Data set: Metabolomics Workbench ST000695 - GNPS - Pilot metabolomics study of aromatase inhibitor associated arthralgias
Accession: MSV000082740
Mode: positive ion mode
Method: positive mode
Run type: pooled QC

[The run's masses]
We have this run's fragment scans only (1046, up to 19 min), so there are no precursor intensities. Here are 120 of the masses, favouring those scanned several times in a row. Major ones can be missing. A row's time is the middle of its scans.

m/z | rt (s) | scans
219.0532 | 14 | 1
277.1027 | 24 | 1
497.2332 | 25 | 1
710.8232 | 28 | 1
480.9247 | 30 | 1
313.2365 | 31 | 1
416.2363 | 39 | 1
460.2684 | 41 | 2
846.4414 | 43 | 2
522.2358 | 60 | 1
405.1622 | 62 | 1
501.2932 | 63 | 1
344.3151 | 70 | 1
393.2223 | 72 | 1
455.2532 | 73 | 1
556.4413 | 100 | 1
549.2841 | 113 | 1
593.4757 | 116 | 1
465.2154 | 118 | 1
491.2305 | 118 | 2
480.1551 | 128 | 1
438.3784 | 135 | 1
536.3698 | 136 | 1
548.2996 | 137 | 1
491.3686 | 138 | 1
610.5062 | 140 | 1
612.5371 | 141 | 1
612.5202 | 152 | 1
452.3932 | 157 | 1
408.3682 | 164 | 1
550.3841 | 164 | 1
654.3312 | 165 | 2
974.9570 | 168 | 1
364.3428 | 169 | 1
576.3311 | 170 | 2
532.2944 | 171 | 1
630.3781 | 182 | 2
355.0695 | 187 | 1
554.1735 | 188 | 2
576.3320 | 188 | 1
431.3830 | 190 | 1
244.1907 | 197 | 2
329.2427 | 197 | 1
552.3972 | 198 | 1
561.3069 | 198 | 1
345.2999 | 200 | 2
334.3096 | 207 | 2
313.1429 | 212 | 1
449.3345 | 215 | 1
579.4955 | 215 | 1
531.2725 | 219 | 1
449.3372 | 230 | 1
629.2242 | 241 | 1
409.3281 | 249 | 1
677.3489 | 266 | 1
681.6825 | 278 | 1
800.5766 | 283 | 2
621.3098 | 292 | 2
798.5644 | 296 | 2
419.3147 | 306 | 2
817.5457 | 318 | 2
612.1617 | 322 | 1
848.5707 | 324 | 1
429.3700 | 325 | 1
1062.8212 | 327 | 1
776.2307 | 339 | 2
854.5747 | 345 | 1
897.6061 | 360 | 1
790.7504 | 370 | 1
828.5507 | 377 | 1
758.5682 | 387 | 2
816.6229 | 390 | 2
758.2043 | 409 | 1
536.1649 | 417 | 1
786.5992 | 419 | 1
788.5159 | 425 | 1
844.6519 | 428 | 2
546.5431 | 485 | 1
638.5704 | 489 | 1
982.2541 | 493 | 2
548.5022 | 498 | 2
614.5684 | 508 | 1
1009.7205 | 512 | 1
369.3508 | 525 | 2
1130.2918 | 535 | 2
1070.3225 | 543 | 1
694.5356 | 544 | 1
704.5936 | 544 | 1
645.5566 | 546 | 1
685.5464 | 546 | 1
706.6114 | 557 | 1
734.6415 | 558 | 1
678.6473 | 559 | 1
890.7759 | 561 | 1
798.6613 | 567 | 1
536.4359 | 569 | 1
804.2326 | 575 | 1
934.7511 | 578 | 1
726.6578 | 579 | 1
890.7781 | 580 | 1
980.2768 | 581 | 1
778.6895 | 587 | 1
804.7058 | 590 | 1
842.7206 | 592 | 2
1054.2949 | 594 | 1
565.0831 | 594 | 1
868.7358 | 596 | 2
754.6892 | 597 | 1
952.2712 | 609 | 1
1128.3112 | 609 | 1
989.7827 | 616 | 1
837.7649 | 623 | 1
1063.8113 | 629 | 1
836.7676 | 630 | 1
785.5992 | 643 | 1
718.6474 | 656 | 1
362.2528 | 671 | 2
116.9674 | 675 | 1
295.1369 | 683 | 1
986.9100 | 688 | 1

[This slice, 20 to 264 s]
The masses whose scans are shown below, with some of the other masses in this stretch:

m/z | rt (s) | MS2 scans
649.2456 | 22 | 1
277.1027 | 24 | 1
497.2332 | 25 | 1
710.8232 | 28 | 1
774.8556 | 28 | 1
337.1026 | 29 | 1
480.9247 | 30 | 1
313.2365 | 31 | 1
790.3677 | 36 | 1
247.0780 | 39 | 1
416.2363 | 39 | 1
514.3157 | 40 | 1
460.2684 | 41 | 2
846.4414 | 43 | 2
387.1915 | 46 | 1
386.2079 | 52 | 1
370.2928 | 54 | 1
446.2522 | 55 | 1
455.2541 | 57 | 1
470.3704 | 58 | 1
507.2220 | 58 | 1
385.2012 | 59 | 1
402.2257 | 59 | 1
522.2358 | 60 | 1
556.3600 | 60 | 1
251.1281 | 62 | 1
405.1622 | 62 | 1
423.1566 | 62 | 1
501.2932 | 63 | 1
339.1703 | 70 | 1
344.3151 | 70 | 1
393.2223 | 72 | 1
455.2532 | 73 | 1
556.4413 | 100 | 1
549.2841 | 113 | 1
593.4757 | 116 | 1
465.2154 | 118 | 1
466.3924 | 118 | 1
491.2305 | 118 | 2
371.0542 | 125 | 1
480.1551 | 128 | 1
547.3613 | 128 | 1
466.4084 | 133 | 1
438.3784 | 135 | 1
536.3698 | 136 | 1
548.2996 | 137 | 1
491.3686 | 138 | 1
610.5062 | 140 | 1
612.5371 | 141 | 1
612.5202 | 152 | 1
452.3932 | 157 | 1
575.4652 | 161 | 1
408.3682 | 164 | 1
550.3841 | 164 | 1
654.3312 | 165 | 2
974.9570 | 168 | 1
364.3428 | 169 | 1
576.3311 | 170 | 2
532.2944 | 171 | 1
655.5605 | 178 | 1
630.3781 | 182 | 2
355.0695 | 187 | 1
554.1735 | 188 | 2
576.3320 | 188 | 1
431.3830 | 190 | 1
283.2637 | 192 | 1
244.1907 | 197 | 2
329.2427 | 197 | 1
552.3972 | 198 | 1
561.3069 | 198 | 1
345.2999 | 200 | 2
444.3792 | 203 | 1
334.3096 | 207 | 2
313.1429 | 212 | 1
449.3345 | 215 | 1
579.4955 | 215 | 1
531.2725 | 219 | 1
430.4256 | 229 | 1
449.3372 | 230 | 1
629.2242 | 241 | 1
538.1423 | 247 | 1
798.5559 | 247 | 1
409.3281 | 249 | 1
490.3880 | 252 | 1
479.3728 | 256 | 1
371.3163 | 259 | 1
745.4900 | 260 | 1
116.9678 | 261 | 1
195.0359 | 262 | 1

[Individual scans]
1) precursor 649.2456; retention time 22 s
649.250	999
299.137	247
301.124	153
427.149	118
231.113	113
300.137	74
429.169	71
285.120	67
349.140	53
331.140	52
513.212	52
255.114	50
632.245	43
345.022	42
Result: Ion C33H37N4O10+, likely [M+H]+ of C33H36N4O10; structure open.
Fragment ions: 231.113 C13H15N2O2+; 255.114 C15H15N2O2+; 349.140 C17H21N2O6+; 632.245 C33H36N4O9+•; 649.250 C33H37N4O10+ (precursor)

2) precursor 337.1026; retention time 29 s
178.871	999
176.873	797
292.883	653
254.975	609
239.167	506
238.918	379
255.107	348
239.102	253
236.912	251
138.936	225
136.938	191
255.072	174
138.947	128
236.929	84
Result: Best ion formula, uncertain: C18H18NaO5+. This ion alone may not settle the call.

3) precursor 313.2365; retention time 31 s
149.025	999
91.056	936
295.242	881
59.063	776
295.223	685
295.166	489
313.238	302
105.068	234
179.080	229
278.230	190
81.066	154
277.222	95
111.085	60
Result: Best ion formula, uncertain: C18H33O4+.

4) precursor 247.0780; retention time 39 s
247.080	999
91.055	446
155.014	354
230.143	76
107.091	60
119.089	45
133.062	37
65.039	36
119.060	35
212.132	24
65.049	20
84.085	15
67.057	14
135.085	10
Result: [M+H]+ of C14H14O2S, probably 1-methyl-4-(4-methylphenyl)sulfonylbenzene, Cc1ccc(S(=O)(=O)c2ccc(C)cc2)cc1. Class: Benzene and substituted derivatives.
Fragment ions: 65.039 C5H5+; 91.055 C7H7+; 247.080 C14H15O2S+ (precursor)
Structure candidates for C14H14O2S [M+H]+, most likely first: 1-methyl-4-(4-methylphenyl)sulfonylbenzene, Cc1ccc(S(=O)(=O)c2ccc(C)cc2)cc1 0.76; other 0.24

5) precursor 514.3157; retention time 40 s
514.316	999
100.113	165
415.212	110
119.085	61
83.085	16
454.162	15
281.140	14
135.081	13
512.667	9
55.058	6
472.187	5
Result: Fragments with one fitting formula: 119.085 C9H11+, 100.113 C6H14N+, 83.085 C6H11+. Candidate ion formulas, none certain: C30H44NO6+, score 0.45. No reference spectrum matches.

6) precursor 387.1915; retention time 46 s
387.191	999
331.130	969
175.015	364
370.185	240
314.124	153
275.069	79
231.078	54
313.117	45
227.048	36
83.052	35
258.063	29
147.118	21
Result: Best ion formula, uncertain: C21H27N2O5+. A better scan would help confirm this.
Fragment ions: 231.078 C12H11N2O3+; 313.117 C17H17N2O4+ (C4H10O lost); 331.130 C17H19N2O5+ (C4H8 lost); 387.191 C21H27N2O5+ (precursor)

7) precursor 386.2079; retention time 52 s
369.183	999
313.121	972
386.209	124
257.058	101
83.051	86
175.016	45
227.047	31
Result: Best ion formula, uncertain: C19H33NO5P+.
Fragment ions: 83.051 C5H7O+; 175.016 C6H8O4P+; 257.058 C11H14O5P+; 313.121 C15H22O5P+ (C4H11N lost); 369.183 C19H30O5P+ (NH3 lost); 386.209 C19H33NO5P+ (precursor)

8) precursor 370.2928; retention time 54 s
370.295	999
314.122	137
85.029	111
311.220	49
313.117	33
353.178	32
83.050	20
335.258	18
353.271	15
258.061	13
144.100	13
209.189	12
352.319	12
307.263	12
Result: Ion formula C21H40NO4+; adduct and structure open. Class: Fatty Acyls.
Fragment ions: 83.050 C5H7O+; 85.029 C4H5O2+; 307.263 C20H35O2+ (CH5NO2 lost); 311.220 C18H31O4+ (C3H9N lost); 335.258 C21H35O3+ (H2O + NH3 lost); 353.271 C21H37O4+ (NH3 lost); 370.295 C21H40NO4+ (precursor)

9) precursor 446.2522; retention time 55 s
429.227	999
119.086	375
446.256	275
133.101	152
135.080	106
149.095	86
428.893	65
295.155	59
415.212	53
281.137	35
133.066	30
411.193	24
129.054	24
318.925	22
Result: Neutral losses: NH3 to 429.227. Candidate ion formulas, none certain: C25H36NO6+, score 0.73; C23H37NNaO6+, score 0.18. The first would be C25H32O6 as [M+NH4]+. If C25H36NO6+: assigned ions: 429.227 C25H33O6+, 415.212 C24H31O6+, 295.155 C16H23O5+, 149.095 C10H13O+, 135.080 C9H11O+, 133.101 C10H13+, 119.086 C9H11+. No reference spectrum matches.

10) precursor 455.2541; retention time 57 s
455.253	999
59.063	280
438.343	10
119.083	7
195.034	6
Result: Ion formula C26H35N2O5+; adduct and structure open. This ion alone may not settle the call.

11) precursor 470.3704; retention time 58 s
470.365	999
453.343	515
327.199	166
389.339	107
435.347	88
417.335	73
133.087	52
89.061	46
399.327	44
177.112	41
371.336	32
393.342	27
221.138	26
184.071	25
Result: Fragments with one fitting formula: 133.087 C6H13O3+, 89.061 C4H9O2+. No formula scored well. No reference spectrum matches.

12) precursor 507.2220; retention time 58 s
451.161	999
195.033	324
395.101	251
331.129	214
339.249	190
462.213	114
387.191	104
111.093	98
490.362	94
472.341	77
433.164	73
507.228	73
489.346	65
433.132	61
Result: Neutral losses: C4H8 to 451.161. Fragments with one fitting formula: 111.093 C6H11N2+. No formula scored well. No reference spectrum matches.

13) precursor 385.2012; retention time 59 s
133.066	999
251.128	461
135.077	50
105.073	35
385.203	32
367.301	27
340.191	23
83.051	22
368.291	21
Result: Ion C23H29O5+, likely [M+H]+ of C23H28O5; structure open.
Fragment ions: 133.066 C9H9O+; 251.128 C14H19O4+; 385.203 C23H29O5+ (precursor)

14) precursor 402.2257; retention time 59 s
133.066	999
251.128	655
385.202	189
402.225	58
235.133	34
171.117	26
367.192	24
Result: Comes out with scan 13, and together they fit one molecule, C23H28O5, as [M+H]+ there and [M+NH4]+ here. The ion is then C23H32NO5+.
Fragment ions: 133.066 C9H9O+; 251.128 C14H19O4+; 385.202 C23H29O5+ (NH3 lost); 402.225 C23H32NO5+ (precursor)

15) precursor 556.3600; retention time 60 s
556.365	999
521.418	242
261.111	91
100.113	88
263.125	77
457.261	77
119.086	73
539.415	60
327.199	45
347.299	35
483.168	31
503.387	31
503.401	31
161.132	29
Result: Fragments with one fitting formula: 119.086 C9H11+, 100.113 C6H14N+. No formula scored well. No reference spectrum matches.

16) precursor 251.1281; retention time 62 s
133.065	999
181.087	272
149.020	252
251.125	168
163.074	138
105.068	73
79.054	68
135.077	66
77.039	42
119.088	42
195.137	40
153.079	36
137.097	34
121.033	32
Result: Ion C14H19O4+, likely [M+H]+ of C14H18O4; structure open. Class: Benzene and substituted derivatives. A better scan would help confirm this.
Fragment ions: 77.039 C6H5+; 79.054 C6H7+; 133.065 C9H9O+; 181.087 C10H13O3+ (C4H6O lost)

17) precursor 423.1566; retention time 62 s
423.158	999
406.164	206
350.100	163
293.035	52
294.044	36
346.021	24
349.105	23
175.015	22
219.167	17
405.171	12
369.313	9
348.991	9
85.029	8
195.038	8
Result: Appears at about the same time as scan 13, and together they fit one molecule, C23H28O5, as [M+H]+ there and [M+K]+ here. That would make the ion C23H28KO5+.

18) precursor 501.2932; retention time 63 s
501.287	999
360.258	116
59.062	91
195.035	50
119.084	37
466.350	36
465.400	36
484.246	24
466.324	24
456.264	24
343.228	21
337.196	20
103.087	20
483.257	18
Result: Fragments with one fitting formula: 103.087 C4H11N2O+. No formula scored well. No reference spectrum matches.

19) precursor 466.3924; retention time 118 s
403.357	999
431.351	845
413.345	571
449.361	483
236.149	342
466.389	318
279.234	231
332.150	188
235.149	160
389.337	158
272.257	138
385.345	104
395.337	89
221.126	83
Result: Best ion formula, uncertain: C28H52NO4+.
Fragment ions: 235.149 C18H19+; 279.234 C18H31O2+; 385.345 C27H45O+; 403.357 C27H47O2+ (CH5NO2 lost); 413.345 C28H45O2+ (2 H2O + NH3 lost); 431.351 C28H47O3+ (H2O + NH3 lost); 449.361 C28H49O4+ (NH3 lost); 466.389 C28H52NO4+ (precursor)
Structure candidates for C28H48O4 [M+NH4]+, most likely first: CC(C)CCCC(C)C1CCC2C(CC(=O)O)C(C3(C)CCC(O)CC3=O)CCC2(C)C1 0.11; octacos-18-ene-2,3,10,16-tetrone, CCCCCCCCCC=CCC(=O)CCCCCC(=O)CCCCCCC(=O)C(C)=O 0.07; other 0.82

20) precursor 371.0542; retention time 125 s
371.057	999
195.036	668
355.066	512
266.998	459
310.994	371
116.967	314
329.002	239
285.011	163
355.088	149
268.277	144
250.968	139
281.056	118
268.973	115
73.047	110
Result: Reads as siloxane background ion.

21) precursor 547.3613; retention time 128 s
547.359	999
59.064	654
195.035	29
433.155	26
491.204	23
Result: Best ion formula, uncertain: C27H56KO8+. This ion alone may not settle the call.

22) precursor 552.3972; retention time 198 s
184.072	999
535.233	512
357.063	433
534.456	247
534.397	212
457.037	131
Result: Best ion formula, uncertain: C28H59NO7P+. A better scan would help confirm this.

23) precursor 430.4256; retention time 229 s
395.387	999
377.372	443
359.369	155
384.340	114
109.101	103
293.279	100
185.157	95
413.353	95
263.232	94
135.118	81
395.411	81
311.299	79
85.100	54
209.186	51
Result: Fragments with one fitting formula: 135.118 C10H15+, 109.101 C8H13+. No formula scored well. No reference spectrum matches.

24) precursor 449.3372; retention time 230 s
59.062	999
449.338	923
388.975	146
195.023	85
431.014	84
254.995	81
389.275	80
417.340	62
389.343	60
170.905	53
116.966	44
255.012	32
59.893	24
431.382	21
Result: Best ion formula, uncertain: C26H45N2O4+. A better scan would help confirm this.

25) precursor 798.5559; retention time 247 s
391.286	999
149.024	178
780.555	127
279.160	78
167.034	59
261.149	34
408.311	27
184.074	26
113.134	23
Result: Best ion formula, uncertain: C44H81NO9P+. A better scan would help confirm this.
Fragment ions: 149.024 C8H5O3+; 167.034 C8H7O4+; 279.160 C16H23O4+; 391.286 C24H39O4+; 780.555 C44H79NO8P+ (H2O lost)

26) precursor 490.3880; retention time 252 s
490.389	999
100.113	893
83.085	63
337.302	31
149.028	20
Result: Ion C30H52NO4+, likely [M+H]+ of C30H51NO4; structure open.
Fragment ions: 83.085 C6H11+; 100.113 C6H14N+; 490.389 C30H52NO4+ (precursor)

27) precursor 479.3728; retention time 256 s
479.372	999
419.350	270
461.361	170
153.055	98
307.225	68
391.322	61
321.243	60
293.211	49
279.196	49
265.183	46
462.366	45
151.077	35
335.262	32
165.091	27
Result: Ion C29H51O5+, likely [M+H]+ of C29H50O5; structure open.
Fragment ions: 153.055 C8H9O3+; 165.091 C10H13O2+; 279.196 C17H27O3+; 293.211 C18H29O3+; 307.225 C19H31O3+; 321.243 C20H33O3+; 335.262 C21H35O3+; 391.322 C25H43O3+ (C4H8O2 lost); 419.350 C27H47O3+ (C2H4O2 lost); 461.361 C29H49O4+ (H2O lost); 479.372 C29H51O5+ (precursor)

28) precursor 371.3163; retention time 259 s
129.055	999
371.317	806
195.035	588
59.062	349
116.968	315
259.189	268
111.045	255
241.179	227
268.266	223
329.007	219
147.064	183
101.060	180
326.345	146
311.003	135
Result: [M+H]+ of C22H42O4, probably Di(2-ethylhexyl) adipate, CCCCC(CC)COC(=O)CCCCC(=O)OCC(CC)CCCC.

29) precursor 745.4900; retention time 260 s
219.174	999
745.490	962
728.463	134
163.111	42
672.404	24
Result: Tentatively CC(C)(C)c1cc(Cn2c(=O)n(Cc3cc(C(C)(C)C)c(O)c(C(C)(C)C)c3)c(=O)n(Cc3cc(C(C)(C)C)c(O)c(C(C)(C)C)c3)c2=O)ccc1O (C44H61N3O6, [M+NH4]+). Class: Benzene and substituted derivatives.
Fragment ions: 219.174 C15H23O+; 728.463 C44H62N3O6+ (NH3 lost); 745.490 C44H65N4O6+ (precursor)
Structure candidates for C44H61N3O6 [M+NH4]+, most likely first: CC(C)(C)c1cc(Cn2c(=O)n(Cc3cc(C(C)(C)C)c(O)c(C(C)(C)C)c3)c(=O)n(Cc3cc(C(C)(C)C)c(O)c(C(C)(C)C)c3)c2=O)ccc1O 0.67; other 0.33

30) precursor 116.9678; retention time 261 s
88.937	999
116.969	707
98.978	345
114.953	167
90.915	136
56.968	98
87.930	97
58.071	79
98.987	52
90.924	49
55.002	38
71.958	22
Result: Reads as inorganic or metal-containing ion.

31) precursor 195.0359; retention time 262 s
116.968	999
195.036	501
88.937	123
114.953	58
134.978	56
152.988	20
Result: Reads as inorganic or metal-containing ion.

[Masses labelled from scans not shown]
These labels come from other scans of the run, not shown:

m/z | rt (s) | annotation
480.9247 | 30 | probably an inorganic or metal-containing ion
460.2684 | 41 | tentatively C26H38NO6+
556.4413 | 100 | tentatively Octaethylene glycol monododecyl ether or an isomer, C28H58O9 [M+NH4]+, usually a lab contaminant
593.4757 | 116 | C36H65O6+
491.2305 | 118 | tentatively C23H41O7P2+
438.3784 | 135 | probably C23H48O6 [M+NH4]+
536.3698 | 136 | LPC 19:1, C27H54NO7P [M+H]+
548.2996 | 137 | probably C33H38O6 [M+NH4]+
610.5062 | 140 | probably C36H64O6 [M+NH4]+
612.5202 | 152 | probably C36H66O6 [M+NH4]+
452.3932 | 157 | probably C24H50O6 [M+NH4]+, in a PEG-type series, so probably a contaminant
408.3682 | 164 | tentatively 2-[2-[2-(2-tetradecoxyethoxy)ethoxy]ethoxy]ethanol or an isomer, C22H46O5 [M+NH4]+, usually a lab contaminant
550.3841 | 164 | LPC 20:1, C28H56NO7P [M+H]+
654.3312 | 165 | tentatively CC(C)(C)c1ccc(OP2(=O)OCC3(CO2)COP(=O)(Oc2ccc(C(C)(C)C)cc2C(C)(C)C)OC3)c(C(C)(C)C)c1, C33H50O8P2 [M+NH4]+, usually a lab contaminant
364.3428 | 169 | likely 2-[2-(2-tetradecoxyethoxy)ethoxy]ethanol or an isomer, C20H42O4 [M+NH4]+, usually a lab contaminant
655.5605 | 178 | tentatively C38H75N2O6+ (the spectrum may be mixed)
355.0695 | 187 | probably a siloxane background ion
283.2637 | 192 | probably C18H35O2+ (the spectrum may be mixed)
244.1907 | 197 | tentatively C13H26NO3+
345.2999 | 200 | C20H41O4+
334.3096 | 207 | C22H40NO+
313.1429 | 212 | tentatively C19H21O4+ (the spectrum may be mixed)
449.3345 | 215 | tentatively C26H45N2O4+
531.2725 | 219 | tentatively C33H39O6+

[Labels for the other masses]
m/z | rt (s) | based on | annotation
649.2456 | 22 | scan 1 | probably C33H36N4O10 [M+H]+
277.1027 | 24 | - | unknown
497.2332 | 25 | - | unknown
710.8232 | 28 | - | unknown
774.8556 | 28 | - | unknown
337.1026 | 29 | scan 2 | tentatively C18H18NaO5+
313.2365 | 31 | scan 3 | tentatively C18H33O4+
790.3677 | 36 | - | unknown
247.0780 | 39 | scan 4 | likely 1-methyl-4-(4-methylphenyl)sulfonylbenzene, C14H14O2S [M+H]+, usually a lab contaminant
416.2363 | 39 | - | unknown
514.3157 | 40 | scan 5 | unknown
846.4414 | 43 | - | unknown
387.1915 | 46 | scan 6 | tentatively C21H27N2O5+
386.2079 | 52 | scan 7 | tentatively C19H33NO5P+
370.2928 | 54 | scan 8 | C21H40NO4+
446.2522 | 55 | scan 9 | unknown
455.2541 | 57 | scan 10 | probably C26H35N2O5+
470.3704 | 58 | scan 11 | unknown
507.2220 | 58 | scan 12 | unknown
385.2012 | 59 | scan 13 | probably C23H28O5 [M+H]+
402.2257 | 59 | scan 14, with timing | probably [M+NH4]+ of the molecule that gives 385.2012 (C23H28O5)
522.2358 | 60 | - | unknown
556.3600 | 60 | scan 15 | unknown
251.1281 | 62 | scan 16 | probably C14H18O4 [M+H]+
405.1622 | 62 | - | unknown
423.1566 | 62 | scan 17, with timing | probably [M+K]+ of the molecule that gives 385.2012 (C23H28O5)
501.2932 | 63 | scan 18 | unknown
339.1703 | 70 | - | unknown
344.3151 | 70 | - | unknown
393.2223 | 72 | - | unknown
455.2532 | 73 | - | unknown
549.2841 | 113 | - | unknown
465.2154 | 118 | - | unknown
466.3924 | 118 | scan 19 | tentatively C28H52NO4+
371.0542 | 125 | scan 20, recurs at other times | probably a siloxane background ion (perhaps background, or a peak's tail)
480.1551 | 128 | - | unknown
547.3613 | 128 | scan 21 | tentatively C27H56KO8+
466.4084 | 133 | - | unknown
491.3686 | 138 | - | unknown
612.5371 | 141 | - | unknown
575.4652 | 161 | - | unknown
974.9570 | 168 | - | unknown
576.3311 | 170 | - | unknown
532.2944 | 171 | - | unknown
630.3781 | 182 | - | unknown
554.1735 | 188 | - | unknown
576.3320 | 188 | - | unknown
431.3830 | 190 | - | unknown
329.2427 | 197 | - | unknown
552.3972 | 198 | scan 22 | tentatively C28H59NO7P+
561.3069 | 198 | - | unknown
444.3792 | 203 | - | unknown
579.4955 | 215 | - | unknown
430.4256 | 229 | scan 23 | unknown
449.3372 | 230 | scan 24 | tentatively C26H45N2O4+
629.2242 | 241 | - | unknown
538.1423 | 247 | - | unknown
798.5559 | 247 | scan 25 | tentatively C44H81NO9P+
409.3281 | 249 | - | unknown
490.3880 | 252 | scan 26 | probably C30H51NO4 [M+H]+
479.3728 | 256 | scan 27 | probably C29H50O5 [M+H]+
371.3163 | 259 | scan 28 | likely Di(2-ethylhexyl) adipate, C22H42O4 [M+H]+, usually a lab contaminant
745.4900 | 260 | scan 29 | tentatively CC(C)(C)c1cc(Cn2c(=O)n(Cc3cc(C(C)(C)C)c(O)c(C(C)(C)C)c3)c(=O)n(Cc3cc(C(C)(C)C)c(O)c(C(C)(C)C)c3)c2=O)ccc1O, C44H61N3O6 [M+NH4]+, usually a lab contaminant
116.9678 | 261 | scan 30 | probably an inorganic or metal-containing ion
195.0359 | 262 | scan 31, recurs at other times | probably an inorganic or metal-containing ion (perhaps background, or a peak's tail)

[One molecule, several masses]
- At 59 s, 3 masses probably come from one molecule, C23H28O5: 385.2012 [M+H]+, 402.2257 [M+NH4]+ and 423.1566 [M+K]+.